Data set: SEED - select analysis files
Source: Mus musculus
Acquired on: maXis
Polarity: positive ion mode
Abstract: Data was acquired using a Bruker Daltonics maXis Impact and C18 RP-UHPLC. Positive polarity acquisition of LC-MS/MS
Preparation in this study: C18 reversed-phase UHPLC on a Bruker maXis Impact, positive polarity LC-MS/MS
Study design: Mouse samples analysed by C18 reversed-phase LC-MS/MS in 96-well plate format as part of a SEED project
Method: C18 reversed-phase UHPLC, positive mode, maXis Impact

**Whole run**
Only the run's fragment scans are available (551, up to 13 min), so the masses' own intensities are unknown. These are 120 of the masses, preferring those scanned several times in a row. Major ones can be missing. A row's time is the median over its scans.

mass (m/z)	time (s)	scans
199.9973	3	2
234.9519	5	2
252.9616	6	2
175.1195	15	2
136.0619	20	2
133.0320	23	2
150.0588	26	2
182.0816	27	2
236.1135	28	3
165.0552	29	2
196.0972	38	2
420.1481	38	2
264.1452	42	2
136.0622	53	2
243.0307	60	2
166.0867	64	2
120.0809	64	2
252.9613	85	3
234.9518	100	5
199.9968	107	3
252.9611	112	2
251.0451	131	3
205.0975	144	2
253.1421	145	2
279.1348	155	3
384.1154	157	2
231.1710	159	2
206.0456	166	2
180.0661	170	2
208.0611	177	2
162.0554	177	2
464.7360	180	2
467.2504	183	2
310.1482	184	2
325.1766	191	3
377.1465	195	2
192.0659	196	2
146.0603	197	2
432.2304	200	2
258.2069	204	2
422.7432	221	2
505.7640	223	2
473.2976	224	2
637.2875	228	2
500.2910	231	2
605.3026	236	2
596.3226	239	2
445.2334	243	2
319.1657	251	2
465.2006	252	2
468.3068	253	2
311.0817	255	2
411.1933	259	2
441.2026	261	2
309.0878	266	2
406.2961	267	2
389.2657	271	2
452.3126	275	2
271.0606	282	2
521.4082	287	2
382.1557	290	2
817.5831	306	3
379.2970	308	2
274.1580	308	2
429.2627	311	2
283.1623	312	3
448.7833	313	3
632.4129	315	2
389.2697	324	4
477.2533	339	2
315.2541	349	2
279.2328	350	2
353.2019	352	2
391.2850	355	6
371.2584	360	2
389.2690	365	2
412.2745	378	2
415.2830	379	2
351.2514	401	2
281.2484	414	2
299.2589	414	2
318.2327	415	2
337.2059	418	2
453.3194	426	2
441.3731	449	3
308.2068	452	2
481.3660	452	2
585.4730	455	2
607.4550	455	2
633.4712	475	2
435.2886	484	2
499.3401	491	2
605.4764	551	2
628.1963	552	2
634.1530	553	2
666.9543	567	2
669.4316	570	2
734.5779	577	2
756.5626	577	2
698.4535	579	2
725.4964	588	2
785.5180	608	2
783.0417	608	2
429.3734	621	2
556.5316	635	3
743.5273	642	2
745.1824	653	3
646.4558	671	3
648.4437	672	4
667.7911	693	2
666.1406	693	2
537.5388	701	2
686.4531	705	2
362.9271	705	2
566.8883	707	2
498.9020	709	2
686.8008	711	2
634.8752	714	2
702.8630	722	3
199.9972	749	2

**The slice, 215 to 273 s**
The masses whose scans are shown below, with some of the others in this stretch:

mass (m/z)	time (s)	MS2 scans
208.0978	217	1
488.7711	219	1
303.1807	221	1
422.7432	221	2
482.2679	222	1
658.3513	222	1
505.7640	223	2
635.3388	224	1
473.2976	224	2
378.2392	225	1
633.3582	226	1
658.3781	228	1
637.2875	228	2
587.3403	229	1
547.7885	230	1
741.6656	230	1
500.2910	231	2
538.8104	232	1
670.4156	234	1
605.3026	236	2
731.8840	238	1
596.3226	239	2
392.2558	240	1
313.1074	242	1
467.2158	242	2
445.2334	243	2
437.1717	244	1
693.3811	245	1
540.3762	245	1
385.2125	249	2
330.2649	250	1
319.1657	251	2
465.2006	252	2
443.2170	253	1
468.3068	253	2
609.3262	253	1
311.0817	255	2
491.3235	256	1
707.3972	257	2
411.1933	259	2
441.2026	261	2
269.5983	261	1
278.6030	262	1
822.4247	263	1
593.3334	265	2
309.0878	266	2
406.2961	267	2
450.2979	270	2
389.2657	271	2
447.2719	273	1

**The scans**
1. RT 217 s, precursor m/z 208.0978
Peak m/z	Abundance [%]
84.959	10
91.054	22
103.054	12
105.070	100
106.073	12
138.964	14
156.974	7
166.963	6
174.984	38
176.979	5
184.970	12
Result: Composition C11H14NO3+; not identified further.
Peak formulas, by exact mass: 105.070 = C8H9+; 103.054 = C8H7+; 91.054 = C7H7+

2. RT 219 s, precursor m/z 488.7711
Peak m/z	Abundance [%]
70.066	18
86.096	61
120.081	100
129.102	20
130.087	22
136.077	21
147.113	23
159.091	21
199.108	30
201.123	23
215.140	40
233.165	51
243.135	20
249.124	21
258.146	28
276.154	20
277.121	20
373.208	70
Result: Low-mass fragments fit 159.091 C10H11N2+, 120.081 C8H10N+, 86.096 C5H12N+.

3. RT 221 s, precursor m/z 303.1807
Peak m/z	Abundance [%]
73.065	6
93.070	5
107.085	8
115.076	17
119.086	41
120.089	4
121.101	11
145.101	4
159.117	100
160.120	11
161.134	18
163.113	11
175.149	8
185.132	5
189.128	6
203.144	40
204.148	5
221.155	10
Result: C15H27O6+; most likely C15H26O6 as [M+H]+. No structure assigned.
Peak formulas, by exact mass: 221.155 = C14H21O2+; 203.144 = C14H19O+; 189.128 = C13H17O+; 185.132 = C14H17+; 175.149 = C13H19+; 161.134 = C12H17+; 159.117 = C12H15+; 145.101 = C11H13+; 121.101 = C9H13+; 119.086 = C9H11+; 115.076 = C6H11O2+; 107.085 = C8H11+; 93.070 = C7H9+; 73.065 = C4H9O+

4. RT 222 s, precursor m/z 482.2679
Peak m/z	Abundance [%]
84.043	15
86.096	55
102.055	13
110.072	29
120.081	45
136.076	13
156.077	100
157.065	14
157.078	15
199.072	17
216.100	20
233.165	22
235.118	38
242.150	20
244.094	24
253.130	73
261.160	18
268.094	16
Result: Low-mass fragments fit 156.077 C6H10N3O2+, 120.081 C8H10N+, 102.055 C4H8NO2+, 86.096 C5H12N+.

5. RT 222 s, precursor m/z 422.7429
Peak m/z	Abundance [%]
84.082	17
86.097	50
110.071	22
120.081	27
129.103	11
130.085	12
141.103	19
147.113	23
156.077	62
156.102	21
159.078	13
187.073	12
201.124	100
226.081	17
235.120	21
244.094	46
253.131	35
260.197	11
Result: Low-mass fragments fit 156.102 C8H14NO2+, 147.113 C6H15N2O2+, 141.103 C7H13N2O+, 129.103 C6H13N2O+, 120.081 C8H10N+, 110.071 C5H8N3+, 86.097 C5H12N+, 84.082 C5H10N+.

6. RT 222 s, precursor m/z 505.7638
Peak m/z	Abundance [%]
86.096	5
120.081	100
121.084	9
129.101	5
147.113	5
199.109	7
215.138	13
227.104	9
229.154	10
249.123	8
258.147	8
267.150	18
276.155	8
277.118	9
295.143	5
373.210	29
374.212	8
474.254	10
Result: Low-mass fragments fit 120.081 C8H10N+, 86.096 C5H12N+.

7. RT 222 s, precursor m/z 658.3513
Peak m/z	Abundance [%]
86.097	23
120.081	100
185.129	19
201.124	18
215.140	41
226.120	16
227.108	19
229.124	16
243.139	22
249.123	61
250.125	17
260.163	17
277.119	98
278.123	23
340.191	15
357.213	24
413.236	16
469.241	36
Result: Low-mass fragments fit 120.081 C8H10N+, 86.097 C5H12N+.

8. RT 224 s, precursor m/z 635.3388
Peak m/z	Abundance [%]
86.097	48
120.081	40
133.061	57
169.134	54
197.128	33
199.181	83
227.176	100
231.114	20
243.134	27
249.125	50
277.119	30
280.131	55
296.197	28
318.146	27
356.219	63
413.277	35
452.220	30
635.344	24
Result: C30H47N6O9+; most likely C30H46N6O9 as [M+H]+. No structure assigned.
Peak formulas, by exact mass: 635.344 = C30H47N6O9+ precursor; 356.219 = C17H30N3O5+; 318.146 = C16H20N3O4+; 296.197 = C15H26N3O3+; 280.131 = C13H18N3O4+; 249.125 = C13H17N2O3+; 243.134 = C11H19N2O4+; 231.114 = C13H15N2O2+; 227.176 = C12H23N2O2+; 199.181 = C11H23N2O+; 197.128 = C8H15N5O+•; 169.134 = C9H17N2O+; 133.061 = C4H9N2O3+; 120.081 = C8H10N+; 86.097 = C5H12N+

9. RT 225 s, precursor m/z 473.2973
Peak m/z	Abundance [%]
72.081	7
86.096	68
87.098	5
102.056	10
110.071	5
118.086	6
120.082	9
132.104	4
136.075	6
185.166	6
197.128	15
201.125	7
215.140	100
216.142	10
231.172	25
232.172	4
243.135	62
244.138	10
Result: C22H41N4O7+; most likely C22H40N4O7 as [M+H]+. No structure assigned.
Peak formulas, by exact mass: 243.135 = C11H19N2O4+; 231.172 = C11H23N2O3+; 215.140 = C10H19N2O3+; 201.125 = C9H17N2O3+; 197.128 = C10H17N2O2+; 120.082 = C8H10N+; 118.086 = C5H12NO2+; 110.071 = C5H8N3+; 102.056 = C4H8NO2+; 86.096 = C5H12N+; 72.081 = C4H10N+

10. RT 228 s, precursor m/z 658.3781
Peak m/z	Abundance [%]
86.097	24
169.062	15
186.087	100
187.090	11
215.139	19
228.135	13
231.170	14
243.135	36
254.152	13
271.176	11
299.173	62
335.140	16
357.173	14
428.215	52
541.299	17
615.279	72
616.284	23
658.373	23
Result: C29H52N7O10+; most likely C29H51N7O10 as [M+H]+. No structure assigned. Class: Carboxylic acids and derivatives.
Peak formulas, by exact mass: 658.373 = C29H52N7O10+ precursor; 428.215 = C18H30N5O7+; 335.140 = C20H19N2O3+; 299.173 = C13H23N4O4+; 271.176 = C12H23N4O3+; 231.170 = C11H23N2O3+; 228.135 = C10H18N3O3+; 215.139 = C10H19N2O3+; 186.087 = C7H12N3O3+; 169.062 = C7H9N2O3+; 86.097 = C5H12N+

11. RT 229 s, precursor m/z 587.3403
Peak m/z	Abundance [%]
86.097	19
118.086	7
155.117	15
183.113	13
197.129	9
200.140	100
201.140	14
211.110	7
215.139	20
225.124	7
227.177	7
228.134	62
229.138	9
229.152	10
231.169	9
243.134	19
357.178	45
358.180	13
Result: C26H47N6O9+; most likely C26H46N6O9 as [M+H]+. No structure assigned.
Peak formulas, by exact mass: 357.178 = C15H25N4O6+; 243.134 = C11H19N2O4+; 228.134 = C10H18N3O3+; 225.124 = C11H17N2O3+; 215.139 = C10H19N2O3+; 201.140 = C13H17N2+; 200.140 = C9H18N3O2+; 197.129 = C10H17N2O2+; 183.113 = C9H15N2O2+; 155.117 = C8H15N2O+; 86.097 = C5H12N+

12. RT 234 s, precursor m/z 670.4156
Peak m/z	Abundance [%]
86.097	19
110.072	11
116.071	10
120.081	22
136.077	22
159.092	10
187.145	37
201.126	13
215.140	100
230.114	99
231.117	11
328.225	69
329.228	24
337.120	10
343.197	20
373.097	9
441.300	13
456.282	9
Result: Low-mass fragments fit 159.092 C10H11N2+, 120.081 C8H10N+, 116.071 C5H10NO2+, 86.097 C5H12N+.

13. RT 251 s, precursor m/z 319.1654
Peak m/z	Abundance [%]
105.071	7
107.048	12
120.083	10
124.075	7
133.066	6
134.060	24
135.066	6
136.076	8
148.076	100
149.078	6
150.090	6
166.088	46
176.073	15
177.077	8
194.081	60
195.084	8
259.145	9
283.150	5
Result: C17H23N2O4+; most likely C17H22N2O4 as [M+H]+. No structure assigned.
Peak formulas, by exact mass: 259.145 = C15H19N2O2+ loss of C2H4O2; 194.081 = C10H12NO3+; 148.076 = C9H10NO+; 136.076 = C8H10NO+; 134.060 = C8H8NO+; 105.071 = C8H9+

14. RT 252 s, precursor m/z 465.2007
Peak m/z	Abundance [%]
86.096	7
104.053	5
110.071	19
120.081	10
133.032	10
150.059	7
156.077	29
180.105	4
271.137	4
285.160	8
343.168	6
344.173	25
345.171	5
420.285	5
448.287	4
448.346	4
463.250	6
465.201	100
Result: C24H30N2NaO6+; most likely C24H30N2O6 as [M+Na]+. No structure assigned. This ion alone may not settle the call.
Peak formulas, by exact mass: 465.201 = C24H30N2NaO6+ precursor; 345.171 = C20H25O5+; 343.168 = C22H24NaO2+; 285.160 = C17H21N2O2+; 120.081 = C8H10N+; 86.096 = C5H12N+

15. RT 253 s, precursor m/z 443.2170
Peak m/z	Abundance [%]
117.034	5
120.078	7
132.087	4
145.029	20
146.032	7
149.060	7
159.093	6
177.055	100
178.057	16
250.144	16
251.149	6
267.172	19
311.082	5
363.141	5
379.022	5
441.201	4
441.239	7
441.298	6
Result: Elutes with scan 14, and the two masses fit one molecule, C24H30N2O6, as [M+Na]+ there and [M+H]+ here. That would make the ion C24H31N2O6+.
Peak formulas, by exact mass: 267.172 = C14H23N2O3+; 250.144 = C14H20NO3+; 177.055 = C10H9O3+; 159.093 = C10H11N2+; 149.060 = C9H9O2+; 145.029 = C9H5O2+; 117.034 = C8H5O+

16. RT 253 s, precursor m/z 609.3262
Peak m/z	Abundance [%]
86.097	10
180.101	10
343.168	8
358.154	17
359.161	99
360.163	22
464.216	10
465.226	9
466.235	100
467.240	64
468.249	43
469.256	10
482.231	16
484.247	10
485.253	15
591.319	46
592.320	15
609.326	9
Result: C33H45N4O7+; most likely C33H44N4O7 as [M+H]+. No structure assigned. Class: Tetrapyrroles and derivatives.
Peak formulas, by exact mass: 609.326 = C33H45N4O7+ precursor; 591.319 = C33H43N4O6+ loss of H2O; 485.253 = C28H37O7+; 469.256 = C26H35N3O5+•; 468.249 = C26H34N3O5+; 467.240 = C26H33N3O5+•; 466.235 = C26H32N3O5+; 465.226 = C28H33O6+; 359.161 = C19H23N2O5+; 358.154 = C22H20N3O2+; 180.101 = C10H14NO2+; 86.097 = C5H12N+

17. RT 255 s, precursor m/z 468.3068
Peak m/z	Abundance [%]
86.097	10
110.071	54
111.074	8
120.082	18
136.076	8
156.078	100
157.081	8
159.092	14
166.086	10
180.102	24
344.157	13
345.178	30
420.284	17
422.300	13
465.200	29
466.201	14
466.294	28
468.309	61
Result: Tentative composition C24H42N3O6+. A better scan would help confirm this.
Peak formulas, by exact mass: 468.309 = C24H42N3O6+ precursor; 180.102 = C10H14NO2+; 166.086 = C9H12NO2+; 159.092 = C10H11N2+; 156.078 = C6H10N3O2+; 136.076 = C8H10NO+; 120.082 = C8H10N+; 110.071 = C5H8N3+; 86.097 = C5H12N+

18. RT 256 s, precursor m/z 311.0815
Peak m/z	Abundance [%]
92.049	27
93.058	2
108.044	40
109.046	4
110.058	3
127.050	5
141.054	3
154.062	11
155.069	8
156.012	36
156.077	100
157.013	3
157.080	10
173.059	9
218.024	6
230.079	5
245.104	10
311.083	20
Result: [M+H]+ of C12H14N4O4S, probably Sulfadimethoxine, COc1cc(NS(=O)(=O)c2ccc(N)cc2)nc(OC)n1. Class: Benzene and substituted derivatives.
Ranked candidates for C12H14N4O4S [M+H]+: Sulfadimethoxine, COc1cc(NS(=O)(=O)c2ccc(N)cc2)nc(OC)n1 (0.79); sulphamoprine, COc1cc(OC)nc(NS(=O)(=O)c2ccc(N)cc2)n1 (0.09); Sulfadoxine, COc1ncnc(NS(=O)(=O)c2ccc(N)cc2)c1OC (0.05); other (0.07)
Peak formulas, by exact mass: 311.083 = C12H15N4O4S+ precursor; 245.104 = C12H13N4O2+ loss of H2O2S; 218.024 = C6H8N3O4S+ loss of C6H7N; 156.077 = C6H10N3O2+; 156.012 = C6H6NO2S+; 154.062 = C6H8N3O2+; 127.050 = C5H7N2O2+; 108.044 = C6H6NO+; 92.049 = C6H6N+

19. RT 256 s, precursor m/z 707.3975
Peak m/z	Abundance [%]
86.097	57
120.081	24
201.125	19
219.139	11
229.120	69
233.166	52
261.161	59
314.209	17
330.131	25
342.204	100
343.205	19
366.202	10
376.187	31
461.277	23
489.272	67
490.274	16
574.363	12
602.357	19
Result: C34H55N6O10+; most likely C34H54N6O10 as [M+H]+. No structure assigned.
Peak formulas, by exact mass: 602.357 = C31H48N5O7+; 376.187 = C19H26N3O5+; 366.202 = C18H28N3O5+; 342.204 = C16H28N3O5+; 330.131 = C13H20N3O7+; 314.209 = C15H28N3O4+; 261.161 = C15H21N2O2+; 233.166 = C14H21N2O+; 219.139 = C14H19O2+; 201.125 = C12H15N3+•; 120.081 = C8H10N+; 86.097 = C5H12N+

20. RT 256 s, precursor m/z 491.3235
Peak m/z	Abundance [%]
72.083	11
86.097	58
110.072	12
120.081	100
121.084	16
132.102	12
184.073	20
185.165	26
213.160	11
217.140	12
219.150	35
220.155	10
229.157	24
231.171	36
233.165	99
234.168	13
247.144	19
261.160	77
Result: C26H43N4O5+; most likely C26H42N4O5 as [M+H]+. No structure assigned. Class: Polypeptides.
Peak formulas, by exact mass: 261.160 = C15H21N2O2+; 247.144 = C14H19N2O2+; 233.165 = C14H21N2O+; 231.171 = C11H23N2O3+; 229.157 = C14H19N3+•; 219.150 = C13H19N2O+; 213.160 = C11H21N2O2+; 185.165 = C10H21N2O+; 132.102 = C6H14NO2+; 120.081 = C8H10N+; 110.072 = C5H8N3+; 86.097 = C5H12N+

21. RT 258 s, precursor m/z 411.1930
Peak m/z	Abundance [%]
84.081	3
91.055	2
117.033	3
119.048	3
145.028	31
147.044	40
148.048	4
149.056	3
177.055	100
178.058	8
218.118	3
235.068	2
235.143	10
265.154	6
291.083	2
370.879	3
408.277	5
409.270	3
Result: [M+H]+ of C23H26N2O5, probably COc1cc(C=CC(=O)NCCCCNC(=O)C=Cc2ccc(O)cc2)ccc1O. Class: Cinnamic acids and derivatives.
Ranked candidates for C23H26N2O5 [M+H]+: COc1cc(C=CC(=O)NCCCCNC(=O)C=Cc2ccc(O)cc2)ccc1O (0.71); Coumaroyl feruloylputrescine, COc1cc(C=CC(=O)N(CCCCN)C(=O)C=Cc2ccc(O)cc2)ccc1O (0.04); other (0.25)
Peak formulas, by exact mass: 265.154 = C14H21N2O3+; 235.143 = C13H19N2O2+; 177.055 = C10H9O3+ feruloyl acylium; 147.044 = C9H7O2+ coumaroyl acylium; 145.028 = C9H5O2+

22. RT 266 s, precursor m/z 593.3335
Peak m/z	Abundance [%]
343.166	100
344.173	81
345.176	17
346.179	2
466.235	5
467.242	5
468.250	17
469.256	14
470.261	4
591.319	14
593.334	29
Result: C33H45N4O6+; most likely C33H44N4O6 as [M+H]+. No structure assigned.
Ranked candidates for C33H44N4O6 [M+H]+: CCC1=C(C)C(=O)NC1CC1=NC(=Cc2[nH]c(CC3NC(=O)C(CC)C3C)c(C)c2CCC(=O)O)C(CCC(=O)O)=C1C (in silico) (0.12); CCC=C(C)C(Cc1[nH]c(C=C2N=C(CC3NC(=O)C(C)=C3CC)C(C)=C2CCC(=O)O)c(CCC(=O)O)c1C)NC=O (0.04); other (0.84)
Peak formulas, by exact mass: 593.334 = C33H45N4O6+ precursor; 469.256 = C26H35N3O5+•; 468.250 = C26H34N3O5+; 467.242 = C28H35O6+; 466.235 = C26H32N3O5+; 344.173 = C19H24N2O4+•; 343.166 = C19H23N2O4+

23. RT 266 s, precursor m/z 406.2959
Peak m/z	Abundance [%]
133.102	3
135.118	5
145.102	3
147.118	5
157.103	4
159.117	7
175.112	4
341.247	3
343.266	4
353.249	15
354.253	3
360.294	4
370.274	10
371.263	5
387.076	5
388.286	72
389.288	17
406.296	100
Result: C24H40NO4+; most likely C24H39NO4 as [M+H]+. No structure assigned.
Ranked candidates for C24H39NO4 [M+H]+: CC(CCC(=O)O)C1CCC2C3C(=NO)CC4CC(O)CCC4(C)C3CCC12C (0.13); CC(CCC(=O)O)C1CCC2C3NC(=O)CC4CC(O)CCC4(C)C3CCC12C (0.10); CC(CCC(=O)O)C1CCC2C3CCC4CC(O)CCC4(C)C3CC(=O)NC12C (0.06); CC(CCC(=O)O)C1CCC2C3C(N)C(=O)C4CC(O)CCC4(C)C3CCC12C (in silico) (0.06); CC(CCC(=O)O)C1CCC2C1(C)CCC1C3(C)CCC(O)CC3CC(=O)C12N (0.04); other (0.61)
Peak formulas, by exact mass: 406.296 = C24H40NO4+ precursor; 388.286 = C24H38NO3+ loss of H2O; 370.274 = C24H36NO2+ loss of 2 H2O; 353.249 = C24H33O2+ loss of 2 H2O + NH3; 343.266 = C23H35O2+ loss of CH5NO2; 341.247 = C23H33O2+; 175.112 = C12H15O+; 159.117 = C12H15+; 147.118 = C11H15+; 145.102 = C11H13+; 135.118 = C10H15+; 133.102 = C10H13+

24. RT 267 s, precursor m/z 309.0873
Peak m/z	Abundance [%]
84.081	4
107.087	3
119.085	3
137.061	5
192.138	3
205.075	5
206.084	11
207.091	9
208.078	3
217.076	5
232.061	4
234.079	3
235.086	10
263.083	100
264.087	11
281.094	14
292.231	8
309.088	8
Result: [M+H]+ of C17H12N2O4, probably Flazin, O=C(O)c1cc2c([nH]c3ccccc32)c(-c2ccc(CO)o2)n1.
Ranked candidates for C17H12N2O4 [M+H]+: Flazin, O=C(O)c1cc2c([nH]c3ccccc32)c(-c2ccc(CO)o2)n1 (0.80); other (0.20)
Peak formulas, by exact mass: 309.088 = C17H13N2O4+ precursor; 263.083 = C16H11N2O2+ loss of CH2O2; 235.086 = C15H11N2O+ loss of C2H2O3; 217.076 = C15H9N2+ loss of C2H4O4; 207.091 = C14H11N2+; 206.084 = C14H10N2+•; 205.075 = C14H9N2+

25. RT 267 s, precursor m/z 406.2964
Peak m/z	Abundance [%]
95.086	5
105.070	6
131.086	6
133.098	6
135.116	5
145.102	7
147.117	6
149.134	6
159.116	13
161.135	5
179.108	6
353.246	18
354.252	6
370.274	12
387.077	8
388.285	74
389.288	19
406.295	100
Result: Composition C24H40NO4+; not identified further. A better scan would help confirm this.
Peak formulas, by exact mass: 406.295 = C24H40NO4+ precursor; 388.285 = C24H38NO3+ loss of H2O; 370.274 = C24H36NO2+ loss of 2 H2O; 159.116 = C12H15+; 147.117 = C11H15+; 145.102 = C11H13+; 135.116 = C10H15+; 131.086 = C10H11+; 105.070 = C8H9+; 95.086 = C7H11+

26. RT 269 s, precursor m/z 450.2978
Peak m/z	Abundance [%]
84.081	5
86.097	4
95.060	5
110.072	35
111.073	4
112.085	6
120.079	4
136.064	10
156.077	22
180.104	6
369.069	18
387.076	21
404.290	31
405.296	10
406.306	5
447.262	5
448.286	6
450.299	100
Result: C24H40N3O5+; most likely C24H39N3O5 as [M+H]+. No structure assigned.
Peak formulas, by exact mass: 450.299 = C24H40N3O5+ precursor; 406.306 = C23H40N3O3+ loss of CO2; 404.290 = C23H38N3O3+ loss of CH2O2; 156.077 = C6H10N3O2+; 136.064 = C7H8N2O+•; 110.072 = C5H8N3+; 95.060 = C5H7N2+; 86.097 = C5H12N+; 84.081 = C5H10N+

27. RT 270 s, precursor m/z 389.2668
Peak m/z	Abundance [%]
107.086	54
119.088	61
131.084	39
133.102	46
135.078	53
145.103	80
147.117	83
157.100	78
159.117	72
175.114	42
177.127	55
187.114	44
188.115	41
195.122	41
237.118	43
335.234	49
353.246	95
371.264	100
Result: Tentative composition C24H37O4+. A better scan would help confirm this.

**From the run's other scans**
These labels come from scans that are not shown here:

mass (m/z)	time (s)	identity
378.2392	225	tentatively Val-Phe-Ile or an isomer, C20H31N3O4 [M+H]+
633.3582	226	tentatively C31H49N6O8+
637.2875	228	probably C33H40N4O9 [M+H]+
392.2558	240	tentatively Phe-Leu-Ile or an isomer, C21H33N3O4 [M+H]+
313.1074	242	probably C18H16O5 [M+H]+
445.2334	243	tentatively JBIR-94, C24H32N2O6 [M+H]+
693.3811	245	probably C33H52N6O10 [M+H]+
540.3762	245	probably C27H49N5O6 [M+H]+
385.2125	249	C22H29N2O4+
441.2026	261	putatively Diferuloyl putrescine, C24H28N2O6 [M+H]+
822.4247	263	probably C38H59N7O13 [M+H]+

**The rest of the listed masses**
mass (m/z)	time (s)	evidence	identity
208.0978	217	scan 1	C11H14NO3+
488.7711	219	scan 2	no label
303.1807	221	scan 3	probably C15H26O6 [M+H]+
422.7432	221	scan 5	no label
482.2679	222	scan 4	no label
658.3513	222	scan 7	no label
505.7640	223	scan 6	no label
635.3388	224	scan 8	probably C30H46N6O9 [M+H]+
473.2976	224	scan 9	probably C22H40N4O7 [M+H]+
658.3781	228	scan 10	probably C29H51N7O10 [M+H]+
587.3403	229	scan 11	probably C26H46N6O9 [M+H]+
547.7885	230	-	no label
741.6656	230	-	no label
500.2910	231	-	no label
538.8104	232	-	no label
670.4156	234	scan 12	no label
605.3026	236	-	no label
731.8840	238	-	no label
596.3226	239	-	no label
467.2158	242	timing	probably [M+Na]+ of the molecule that gives 445.2334 (tentatively JBIR-94)
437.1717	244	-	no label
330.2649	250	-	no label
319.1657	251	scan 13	probably C17H22N2O4 [M+H]+
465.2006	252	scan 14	probably C24H30N2O6 [M+Na]+
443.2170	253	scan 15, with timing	probably [M+H]+ of the molecule that gives 465.2006 (C24H30N2O6)
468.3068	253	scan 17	tentatively C24H42N3O6+
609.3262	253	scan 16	probably C33H44N4O7 [M+H]+
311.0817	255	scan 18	likely Sulfadimethoxine, C12H14N4O4S [M+H]+, often an added standard
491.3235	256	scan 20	probably C26H42N4O5 [M+H]+
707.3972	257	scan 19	probably C34H54N6O10 [M+H]+
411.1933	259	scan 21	likely COc1cc(C=CC(=O)NCCCCNC(=O)C=Cc2ccc(O)cc2)ccc1O, C23H26N2O5 [M+H]+
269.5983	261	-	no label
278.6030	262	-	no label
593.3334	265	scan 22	probably C33H44N4O6 [M+H]+
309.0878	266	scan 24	likely Flazin, C17H12N2O4 [M+H]+
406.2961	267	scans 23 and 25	probably C24H39NO4 [M+H]+
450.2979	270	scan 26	probably C24H39N3O5 [M+H]+
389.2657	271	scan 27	tentatively C24H37O4+
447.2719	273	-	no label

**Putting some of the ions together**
- At 243 s, 2 masses probably come from one molecule, tentatively JBIR-94 (C24H32N2O6): 445.2334 [M+H]+ and 467.2158 [M+Na]+.
- At 252 s, 2 masses probably come from one molecule, C24H30N2O6: 465.2006 [M+Na]+ and 443.2170 [M+H]+.